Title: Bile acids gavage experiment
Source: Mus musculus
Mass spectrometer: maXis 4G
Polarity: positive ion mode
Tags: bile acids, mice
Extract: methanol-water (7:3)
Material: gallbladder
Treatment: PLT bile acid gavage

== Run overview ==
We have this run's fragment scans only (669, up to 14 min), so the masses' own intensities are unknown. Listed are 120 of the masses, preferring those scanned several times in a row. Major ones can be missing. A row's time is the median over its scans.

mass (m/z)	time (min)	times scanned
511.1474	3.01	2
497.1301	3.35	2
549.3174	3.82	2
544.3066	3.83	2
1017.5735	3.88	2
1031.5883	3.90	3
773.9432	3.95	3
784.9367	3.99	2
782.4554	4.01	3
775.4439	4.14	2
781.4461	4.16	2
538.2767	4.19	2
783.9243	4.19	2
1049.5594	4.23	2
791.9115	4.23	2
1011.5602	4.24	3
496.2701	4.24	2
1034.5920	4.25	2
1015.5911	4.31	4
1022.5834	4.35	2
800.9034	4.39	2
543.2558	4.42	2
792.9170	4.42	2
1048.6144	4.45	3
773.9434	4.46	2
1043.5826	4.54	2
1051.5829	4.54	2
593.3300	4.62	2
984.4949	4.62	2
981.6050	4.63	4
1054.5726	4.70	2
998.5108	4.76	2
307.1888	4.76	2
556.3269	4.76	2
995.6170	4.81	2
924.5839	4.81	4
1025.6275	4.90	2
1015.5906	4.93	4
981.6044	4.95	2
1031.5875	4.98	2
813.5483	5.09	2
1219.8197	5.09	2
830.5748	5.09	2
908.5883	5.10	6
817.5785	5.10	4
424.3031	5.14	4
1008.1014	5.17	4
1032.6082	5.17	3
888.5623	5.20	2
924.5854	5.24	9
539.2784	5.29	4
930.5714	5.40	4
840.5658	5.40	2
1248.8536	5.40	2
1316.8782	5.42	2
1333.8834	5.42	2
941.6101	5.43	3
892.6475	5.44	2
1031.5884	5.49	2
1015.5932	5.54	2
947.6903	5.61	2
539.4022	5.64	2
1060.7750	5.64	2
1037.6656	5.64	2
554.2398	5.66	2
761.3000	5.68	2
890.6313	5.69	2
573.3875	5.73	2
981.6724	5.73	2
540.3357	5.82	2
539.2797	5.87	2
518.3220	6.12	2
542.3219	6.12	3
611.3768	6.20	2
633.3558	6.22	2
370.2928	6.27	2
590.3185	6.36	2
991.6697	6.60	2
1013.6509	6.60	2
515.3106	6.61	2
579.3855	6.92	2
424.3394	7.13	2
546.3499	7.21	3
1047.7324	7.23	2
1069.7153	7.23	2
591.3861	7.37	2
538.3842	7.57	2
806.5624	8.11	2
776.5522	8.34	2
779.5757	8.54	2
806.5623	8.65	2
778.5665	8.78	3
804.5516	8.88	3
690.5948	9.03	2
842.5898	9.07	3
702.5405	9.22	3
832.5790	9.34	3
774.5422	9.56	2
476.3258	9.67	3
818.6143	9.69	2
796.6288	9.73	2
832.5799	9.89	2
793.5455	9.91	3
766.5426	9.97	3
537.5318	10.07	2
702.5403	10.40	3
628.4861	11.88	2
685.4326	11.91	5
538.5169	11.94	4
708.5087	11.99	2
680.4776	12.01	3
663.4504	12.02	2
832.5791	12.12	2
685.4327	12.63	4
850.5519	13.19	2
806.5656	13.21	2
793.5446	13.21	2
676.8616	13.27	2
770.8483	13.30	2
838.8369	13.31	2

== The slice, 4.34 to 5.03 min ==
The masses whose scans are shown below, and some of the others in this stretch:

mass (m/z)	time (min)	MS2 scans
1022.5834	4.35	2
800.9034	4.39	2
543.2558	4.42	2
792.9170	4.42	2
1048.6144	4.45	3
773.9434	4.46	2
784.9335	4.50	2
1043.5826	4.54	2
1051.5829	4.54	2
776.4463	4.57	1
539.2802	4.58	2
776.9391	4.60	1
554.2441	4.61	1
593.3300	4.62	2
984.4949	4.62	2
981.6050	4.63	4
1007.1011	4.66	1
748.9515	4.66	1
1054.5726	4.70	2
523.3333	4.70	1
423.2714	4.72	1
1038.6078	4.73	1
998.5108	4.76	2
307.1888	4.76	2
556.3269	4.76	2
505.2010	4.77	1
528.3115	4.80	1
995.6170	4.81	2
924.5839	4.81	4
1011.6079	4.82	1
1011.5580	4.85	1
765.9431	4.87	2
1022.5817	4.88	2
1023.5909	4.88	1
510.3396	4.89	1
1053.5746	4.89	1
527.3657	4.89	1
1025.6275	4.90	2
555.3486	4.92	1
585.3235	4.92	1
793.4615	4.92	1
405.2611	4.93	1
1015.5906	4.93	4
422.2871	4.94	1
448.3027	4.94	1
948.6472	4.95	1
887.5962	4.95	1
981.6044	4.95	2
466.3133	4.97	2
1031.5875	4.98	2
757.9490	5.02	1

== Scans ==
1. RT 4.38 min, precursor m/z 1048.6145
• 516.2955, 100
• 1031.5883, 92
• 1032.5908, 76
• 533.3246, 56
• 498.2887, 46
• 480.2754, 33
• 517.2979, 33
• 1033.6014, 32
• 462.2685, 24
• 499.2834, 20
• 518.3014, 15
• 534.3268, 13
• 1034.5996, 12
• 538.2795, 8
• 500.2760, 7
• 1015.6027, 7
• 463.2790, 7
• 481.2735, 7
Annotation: Best ion formula, uncertain: C52H94N3O14S2+. Another ion of the same compound would help confirm this.
Peak assignments:
1034.5996 = C51H92N3O14S2+ (loss of CH2)
1032.5908 = C51H90N3O14S2+ (loss of CH4)
1031.5883 = C52H91N2O14S2+ (loss of NH3)
463.2790 = C29H39N2OS+

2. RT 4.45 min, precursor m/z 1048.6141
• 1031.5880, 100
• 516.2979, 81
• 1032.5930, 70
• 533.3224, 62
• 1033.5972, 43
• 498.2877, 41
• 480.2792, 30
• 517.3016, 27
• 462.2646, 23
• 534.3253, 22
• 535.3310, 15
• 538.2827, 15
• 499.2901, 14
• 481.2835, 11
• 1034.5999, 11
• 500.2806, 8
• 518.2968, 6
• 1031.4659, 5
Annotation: Best ion formula, uncertain: C52H94N3O14S2+. Another ion of the same compound would help confirm this.

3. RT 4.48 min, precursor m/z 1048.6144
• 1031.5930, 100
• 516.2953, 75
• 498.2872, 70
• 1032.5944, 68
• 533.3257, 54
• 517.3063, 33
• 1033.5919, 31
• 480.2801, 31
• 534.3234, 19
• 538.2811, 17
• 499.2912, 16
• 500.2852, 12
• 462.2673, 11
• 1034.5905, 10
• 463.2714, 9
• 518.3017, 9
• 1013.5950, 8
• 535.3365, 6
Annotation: Best ion formula, uncertain: C52H94N3O14S2+. Another ion of the same compound would help confirm this.
Peak assignments:
1033.5919 = C51H91N3O14S2+•
1031.5930 = C52H91N2O14S2+ (loss of NH3)

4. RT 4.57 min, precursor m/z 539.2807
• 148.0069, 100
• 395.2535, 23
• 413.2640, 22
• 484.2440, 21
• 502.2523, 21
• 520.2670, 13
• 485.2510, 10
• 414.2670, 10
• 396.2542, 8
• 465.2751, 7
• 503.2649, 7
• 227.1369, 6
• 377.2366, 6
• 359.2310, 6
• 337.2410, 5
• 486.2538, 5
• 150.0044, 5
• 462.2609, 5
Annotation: Best ion formula, uncertain: C26H45NNaO7S+. The selected precursor is its M+1 isotope peak.

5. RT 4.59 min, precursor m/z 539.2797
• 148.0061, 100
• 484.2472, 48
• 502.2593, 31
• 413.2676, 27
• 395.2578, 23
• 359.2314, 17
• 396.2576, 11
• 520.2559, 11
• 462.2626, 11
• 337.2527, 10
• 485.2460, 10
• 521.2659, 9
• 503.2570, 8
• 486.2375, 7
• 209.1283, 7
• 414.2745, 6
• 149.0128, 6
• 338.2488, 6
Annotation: Likely Taurocholic acid, CC(CCC(=O)NCCS(=O)(=O)O)C1CCC2C3C(O)CC4CC(O)CCC4(C)C3CC(O)C12C or a close isomer (C26H45NO7S, [M+Na]+). The selected precursor is its M+1 isotope peak.

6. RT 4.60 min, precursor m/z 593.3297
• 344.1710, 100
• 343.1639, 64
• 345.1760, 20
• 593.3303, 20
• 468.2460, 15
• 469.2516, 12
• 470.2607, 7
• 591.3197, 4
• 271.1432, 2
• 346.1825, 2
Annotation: Ion C33H45N4O6+, likely [M+H]+ of C33H44N4O6; structure open.

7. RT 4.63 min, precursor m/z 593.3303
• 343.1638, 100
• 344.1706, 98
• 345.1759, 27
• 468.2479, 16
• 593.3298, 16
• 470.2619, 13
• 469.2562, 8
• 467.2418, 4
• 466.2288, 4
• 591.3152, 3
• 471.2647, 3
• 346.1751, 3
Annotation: Ion C33H45N4O6+, likely [M+H]+ of C33H44N4O6; structure open.

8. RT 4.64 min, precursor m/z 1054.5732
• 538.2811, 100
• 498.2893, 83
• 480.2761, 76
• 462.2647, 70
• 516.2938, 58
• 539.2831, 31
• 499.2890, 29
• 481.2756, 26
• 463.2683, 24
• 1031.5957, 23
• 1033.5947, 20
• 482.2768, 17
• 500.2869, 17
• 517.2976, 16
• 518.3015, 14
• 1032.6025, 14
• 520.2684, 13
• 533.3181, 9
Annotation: The ion is C52H90N2NaO14S2+. The selected precursor is its M+1 isotope peak.

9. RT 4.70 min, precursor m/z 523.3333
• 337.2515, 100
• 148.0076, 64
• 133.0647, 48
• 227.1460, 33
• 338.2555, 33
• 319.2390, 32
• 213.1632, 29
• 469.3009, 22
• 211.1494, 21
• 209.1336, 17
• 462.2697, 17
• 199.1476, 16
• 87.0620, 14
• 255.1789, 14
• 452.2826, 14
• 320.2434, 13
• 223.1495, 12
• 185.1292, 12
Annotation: Best ion formula, uncertain: C28H47N2O7+. A better scan would help confirm this.

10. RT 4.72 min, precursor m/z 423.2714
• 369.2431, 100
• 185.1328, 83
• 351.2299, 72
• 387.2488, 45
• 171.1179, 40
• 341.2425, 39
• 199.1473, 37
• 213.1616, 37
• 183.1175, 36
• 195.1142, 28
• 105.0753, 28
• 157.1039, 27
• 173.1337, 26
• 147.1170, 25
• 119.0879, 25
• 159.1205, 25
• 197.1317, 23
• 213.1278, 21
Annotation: Ion C24H39O6+, likely [M+H]+ of C24H38O6; structure open.

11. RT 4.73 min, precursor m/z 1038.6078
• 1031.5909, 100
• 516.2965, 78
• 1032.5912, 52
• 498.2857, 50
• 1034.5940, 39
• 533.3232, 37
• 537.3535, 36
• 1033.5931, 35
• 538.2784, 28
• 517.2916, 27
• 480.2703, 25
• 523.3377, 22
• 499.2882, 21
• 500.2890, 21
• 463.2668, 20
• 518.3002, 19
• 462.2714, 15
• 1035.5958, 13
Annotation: Best ion formula, uncertain: C52H93N3NaO12S2+. Another ion of the same compound would help confirm this. Some main peaks are unassigned, so the spectrum may be mixed.

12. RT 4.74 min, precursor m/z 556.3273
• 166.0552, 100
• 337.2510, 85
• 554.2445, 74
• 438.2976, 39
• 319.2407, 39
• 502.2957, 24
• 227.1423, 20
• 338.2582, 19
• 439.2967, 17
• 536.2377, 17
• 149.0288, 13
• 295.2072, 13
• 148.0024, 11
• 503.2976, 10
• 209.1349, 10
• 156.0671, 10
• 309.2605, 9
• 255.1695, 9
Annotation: Best ion formula, uncertain: C29H50NO7S+. A better scan would help confirm this.

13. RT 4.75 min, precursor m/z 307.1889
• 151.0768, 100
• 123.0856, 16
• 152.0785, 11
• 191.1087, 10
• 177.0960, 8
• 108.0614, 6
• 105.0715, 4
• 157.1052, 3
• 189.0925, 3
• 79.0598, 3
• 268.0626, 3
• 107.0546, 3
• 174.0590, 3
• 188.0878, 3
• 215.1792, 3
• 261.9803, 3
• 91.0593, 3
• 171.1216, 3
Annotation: Best ion formula, uncertain: C18H27O4+. A better scan would help confirm this.

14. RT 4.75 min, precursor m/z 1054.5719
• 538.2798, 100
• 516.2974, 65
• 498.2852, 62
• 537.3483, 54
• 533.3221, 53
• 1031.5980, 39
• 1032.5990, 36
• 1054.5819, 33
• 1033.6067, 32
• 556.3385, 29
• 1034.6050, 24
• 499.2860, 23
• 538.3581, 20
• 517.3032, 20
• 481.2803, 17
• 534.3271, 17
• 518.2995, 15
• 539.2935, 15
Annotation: The ion is C52H90N2NaO14S2+. The selected precursor is its M+1 isotope peak.

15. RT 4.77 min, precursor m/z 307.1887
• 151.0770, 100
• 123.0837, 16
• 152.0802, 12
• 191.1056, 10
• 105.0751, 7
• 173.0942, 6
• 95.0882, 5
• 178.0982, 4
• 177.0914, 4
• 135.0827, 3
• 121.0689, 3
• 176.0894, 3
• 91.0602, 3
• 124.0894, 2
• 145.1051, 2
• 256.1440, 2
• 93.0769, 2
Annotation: Best ion formula, uncertain: C18H27O4+. A better scan would help confirm this. Some main peaks are unassigned, so the spectrum may be mixed.

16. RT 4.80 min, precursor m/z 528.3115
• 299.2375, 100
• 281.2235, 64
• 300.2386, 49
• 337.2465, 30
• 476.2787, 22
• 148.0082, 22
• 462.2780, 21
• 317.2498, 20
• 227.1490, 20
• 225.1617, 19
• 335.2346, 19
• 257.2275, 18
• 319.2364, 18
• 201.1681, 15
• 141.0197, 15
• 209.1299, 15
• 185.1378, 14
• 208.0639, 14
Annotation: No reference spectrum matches. No formula scored well.

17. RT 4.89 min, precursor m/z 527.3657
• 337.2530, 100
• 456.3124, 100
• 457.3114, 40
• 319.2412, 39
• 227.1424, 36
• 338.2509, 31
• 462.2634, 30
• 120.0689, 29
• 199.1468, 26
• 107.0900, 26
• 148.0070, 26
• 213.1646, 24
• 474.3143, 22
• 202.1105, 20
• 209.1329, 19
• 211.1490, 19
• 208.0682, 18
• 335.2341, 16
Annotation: Best ion formula, uncertain: C28H51N2O7+.

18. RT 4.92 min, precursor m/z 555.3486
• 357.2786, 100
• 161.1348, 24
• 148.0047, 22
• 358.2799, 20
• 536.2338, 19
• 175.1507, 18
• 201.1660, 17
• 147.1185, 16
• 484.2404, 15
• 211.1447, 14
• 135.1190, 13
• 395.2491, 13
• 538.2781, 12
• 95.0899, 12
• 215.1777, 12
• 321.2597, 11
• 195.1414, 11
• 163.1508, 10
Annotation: Best ion formula, uncertain: C26H47N6O7+. This spectrum alone may not be enough to confirm it.

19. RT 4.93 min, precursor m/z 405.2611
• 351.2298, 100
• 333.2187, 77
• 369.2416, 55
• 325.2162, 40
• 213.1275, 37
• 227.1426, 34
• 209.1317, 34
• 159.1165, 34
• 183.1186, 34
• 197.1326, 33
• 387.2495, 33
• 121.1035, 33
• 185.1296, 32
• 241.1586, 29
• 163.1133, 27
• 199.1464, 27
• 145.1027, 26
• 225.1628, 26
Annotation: Ion C24H37O5+, likely [M+H]+ of C24H36O5; structure open.

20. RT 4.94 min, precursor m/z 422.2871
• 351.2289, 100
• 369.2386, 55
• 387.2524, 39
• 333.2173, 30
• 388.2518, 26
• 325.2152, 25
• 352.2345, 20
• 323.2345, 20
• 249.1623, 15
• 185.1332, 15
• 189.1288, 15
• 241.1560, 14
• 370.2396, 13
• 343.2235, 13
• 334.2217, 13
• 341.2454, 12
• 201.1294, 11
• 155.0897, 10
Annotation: Comes out with scan 19, and together they fit one molecule, C24H36O5, as [M+H]+ there and [M+NH4]+ here. So this ion is probably C24H40NO5+.

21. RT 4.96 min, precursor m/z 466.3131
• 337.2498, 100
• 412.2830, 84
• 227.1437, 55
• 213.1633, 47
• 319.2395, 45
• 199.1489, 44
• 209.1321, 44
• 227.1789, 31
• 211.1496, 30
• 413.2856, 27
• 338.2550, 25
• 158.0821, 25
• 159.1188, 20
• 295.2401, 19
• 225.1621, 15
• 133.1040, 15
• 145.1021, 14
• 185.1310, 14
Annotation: glycocholic acid, C26H43NO6, [M+H]+, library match (level 2). SMILES CC(CCC(=O)NCC(=O)O)C1CCC2C3C(O)CC4CC(O)CCC4(C)C3CC(O)C12C Regioisomers cannot be ruled out by MS2. Belongs to Lipids and lipid-like molecules > Steroids and steroid derivatives.
Peak assignments:
412.2830 = C23H40O6+•
227.1789 = C17H23+
227.1437 = C16H19O+
213.1633 = C16H21+
209.1321 = C16H17+
199.1489 = C15H19+
158.0821 = C7H12NO3+ (*C(C)CCC(=O)NCC(=O)O)
145.1021 = C11H13+

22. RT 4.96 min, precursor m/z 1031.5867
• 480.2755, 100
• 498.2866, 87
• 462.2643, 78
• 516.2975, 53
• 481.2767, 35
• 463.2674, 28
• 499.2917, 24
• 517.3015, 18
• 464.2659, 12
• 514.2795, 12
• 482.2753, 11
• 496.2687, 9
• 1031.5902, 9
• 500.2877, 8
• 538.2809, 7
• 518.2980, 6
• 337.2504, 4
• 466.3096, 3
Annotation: The ion is C52H91N2O14S2+. Class: Steroids and steroid derivatives.
Peak assignments:
1031.5902 = precursor
462.2643 = C29H36NO4+
337.2504 = C19H33N2O3+

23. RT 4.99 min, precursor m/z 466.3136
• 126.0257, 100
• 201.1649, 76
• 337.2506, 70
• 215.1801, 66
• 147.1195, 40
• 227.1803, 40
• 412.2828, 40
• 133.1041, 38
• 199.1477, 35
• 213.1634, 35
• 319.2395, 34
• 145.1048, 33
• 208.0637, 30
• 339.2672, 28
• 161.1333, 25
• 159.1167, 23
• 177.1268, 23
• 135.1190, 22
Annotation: Best ion formula, uncertain: C26H44NO6+.

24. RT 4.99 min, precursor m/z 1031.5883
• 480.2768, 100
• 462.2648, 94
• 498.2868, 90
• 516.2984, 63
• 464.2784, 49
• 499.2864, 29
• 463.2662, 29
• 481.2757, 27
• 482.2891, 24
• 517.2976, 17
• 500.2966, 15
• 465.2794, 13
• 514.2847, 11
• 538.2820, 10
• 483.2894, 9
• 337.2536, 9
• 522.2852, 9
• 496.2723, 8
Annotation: The ion is C52H91N2O14S2+. Class: Steroids and steroid derivatives.
Peak assignments:
500.2966 = C36H38NO+
462.2648 = C29H36NO4+

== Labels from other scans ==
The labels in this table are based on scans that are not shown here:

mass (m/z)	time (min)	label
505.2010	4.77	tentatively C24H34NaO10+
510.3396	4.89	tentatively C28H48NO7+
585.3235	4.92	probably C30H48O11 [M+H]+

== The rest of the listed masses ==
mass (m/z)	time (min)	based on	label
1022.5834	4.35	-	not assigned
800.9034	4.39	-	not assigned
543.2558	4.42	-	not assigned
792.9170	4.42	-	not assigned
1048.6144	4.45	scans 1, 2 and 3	tentatively C52H94N3O14S2+
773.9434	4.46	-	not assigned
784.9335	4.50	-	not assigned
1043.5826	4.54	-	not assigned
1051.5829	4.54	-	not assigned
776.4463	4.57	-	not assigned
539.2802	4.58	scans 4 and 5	perhaps an isotope peak of C26H45NNaO7S+
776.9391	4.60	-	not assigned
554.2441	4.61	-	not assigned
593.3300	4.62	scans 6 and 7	probably C33H44N4O6 [M+H]+
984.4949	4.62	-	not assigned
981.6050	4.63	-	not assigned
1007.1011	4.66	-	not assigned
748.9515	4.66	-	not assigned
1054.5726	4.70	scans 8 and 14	perhaps an isotope peak of C52H90N2NaO14S2+
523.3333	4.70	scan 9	tentatively C28H47N2O7+
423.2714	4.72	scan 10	probably C24H38O6 [M+H]+
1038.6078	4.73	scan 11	tentatively C52H93N3NaO12S2+ (the spectrum may be mixed)
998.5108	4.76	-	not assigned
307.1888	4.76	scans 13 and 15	tentatively C18H27O4+
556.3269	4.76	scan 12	tentatively C29H50NO7S+
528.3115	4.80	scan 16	not assigned
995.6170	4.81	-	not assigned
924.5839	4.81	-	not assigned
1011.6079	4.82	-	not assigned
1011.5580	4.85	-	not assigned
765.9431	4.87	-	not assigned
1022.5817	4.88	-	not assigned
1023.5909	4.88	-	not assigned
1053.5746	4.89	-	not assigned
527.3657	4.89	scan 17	tentatively C28H51N2O7+
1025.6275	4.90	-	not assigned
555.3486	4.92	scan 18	tentatively C26H47N6O7+
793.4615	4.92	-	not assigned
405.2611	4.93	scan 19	probably C24H36O5 [M+H]+
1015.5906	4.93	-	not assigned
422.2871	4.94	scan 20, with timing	probably [M+NH4]+ of the molecule that gives 405.2611 (C24H36O5)
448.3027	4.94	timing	probably [M+H-H2O]+ of the molecule that gives 466.3133 (putatively glycocholic acid)
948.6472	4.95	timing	probably [2M+NH4]+ of the molecule that gives 466.3133 (putatively glycocholic acid)
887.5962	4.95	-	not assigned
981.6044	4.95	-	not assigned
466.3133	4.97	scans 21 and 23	putatively glycocholic acid, C26H43NO6 [M+H]+
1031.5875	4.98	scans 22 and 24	C52H91N2O14S2+
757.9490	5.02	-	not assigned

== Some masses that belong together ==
- At 4.93 min, 2 masses probably come from one molecule, C24H36O5: 405.2611 [M+H]+ and 422.2871 [M+NH4]+.
- At 4.97 min, 3 masses probably come from one molecule, putatively glycocholic acid (C26H43NO6): 466.3133 [M+H]+, 448.3027 [M+H-H2O]+ and 948.6472 [2M+NH4]+.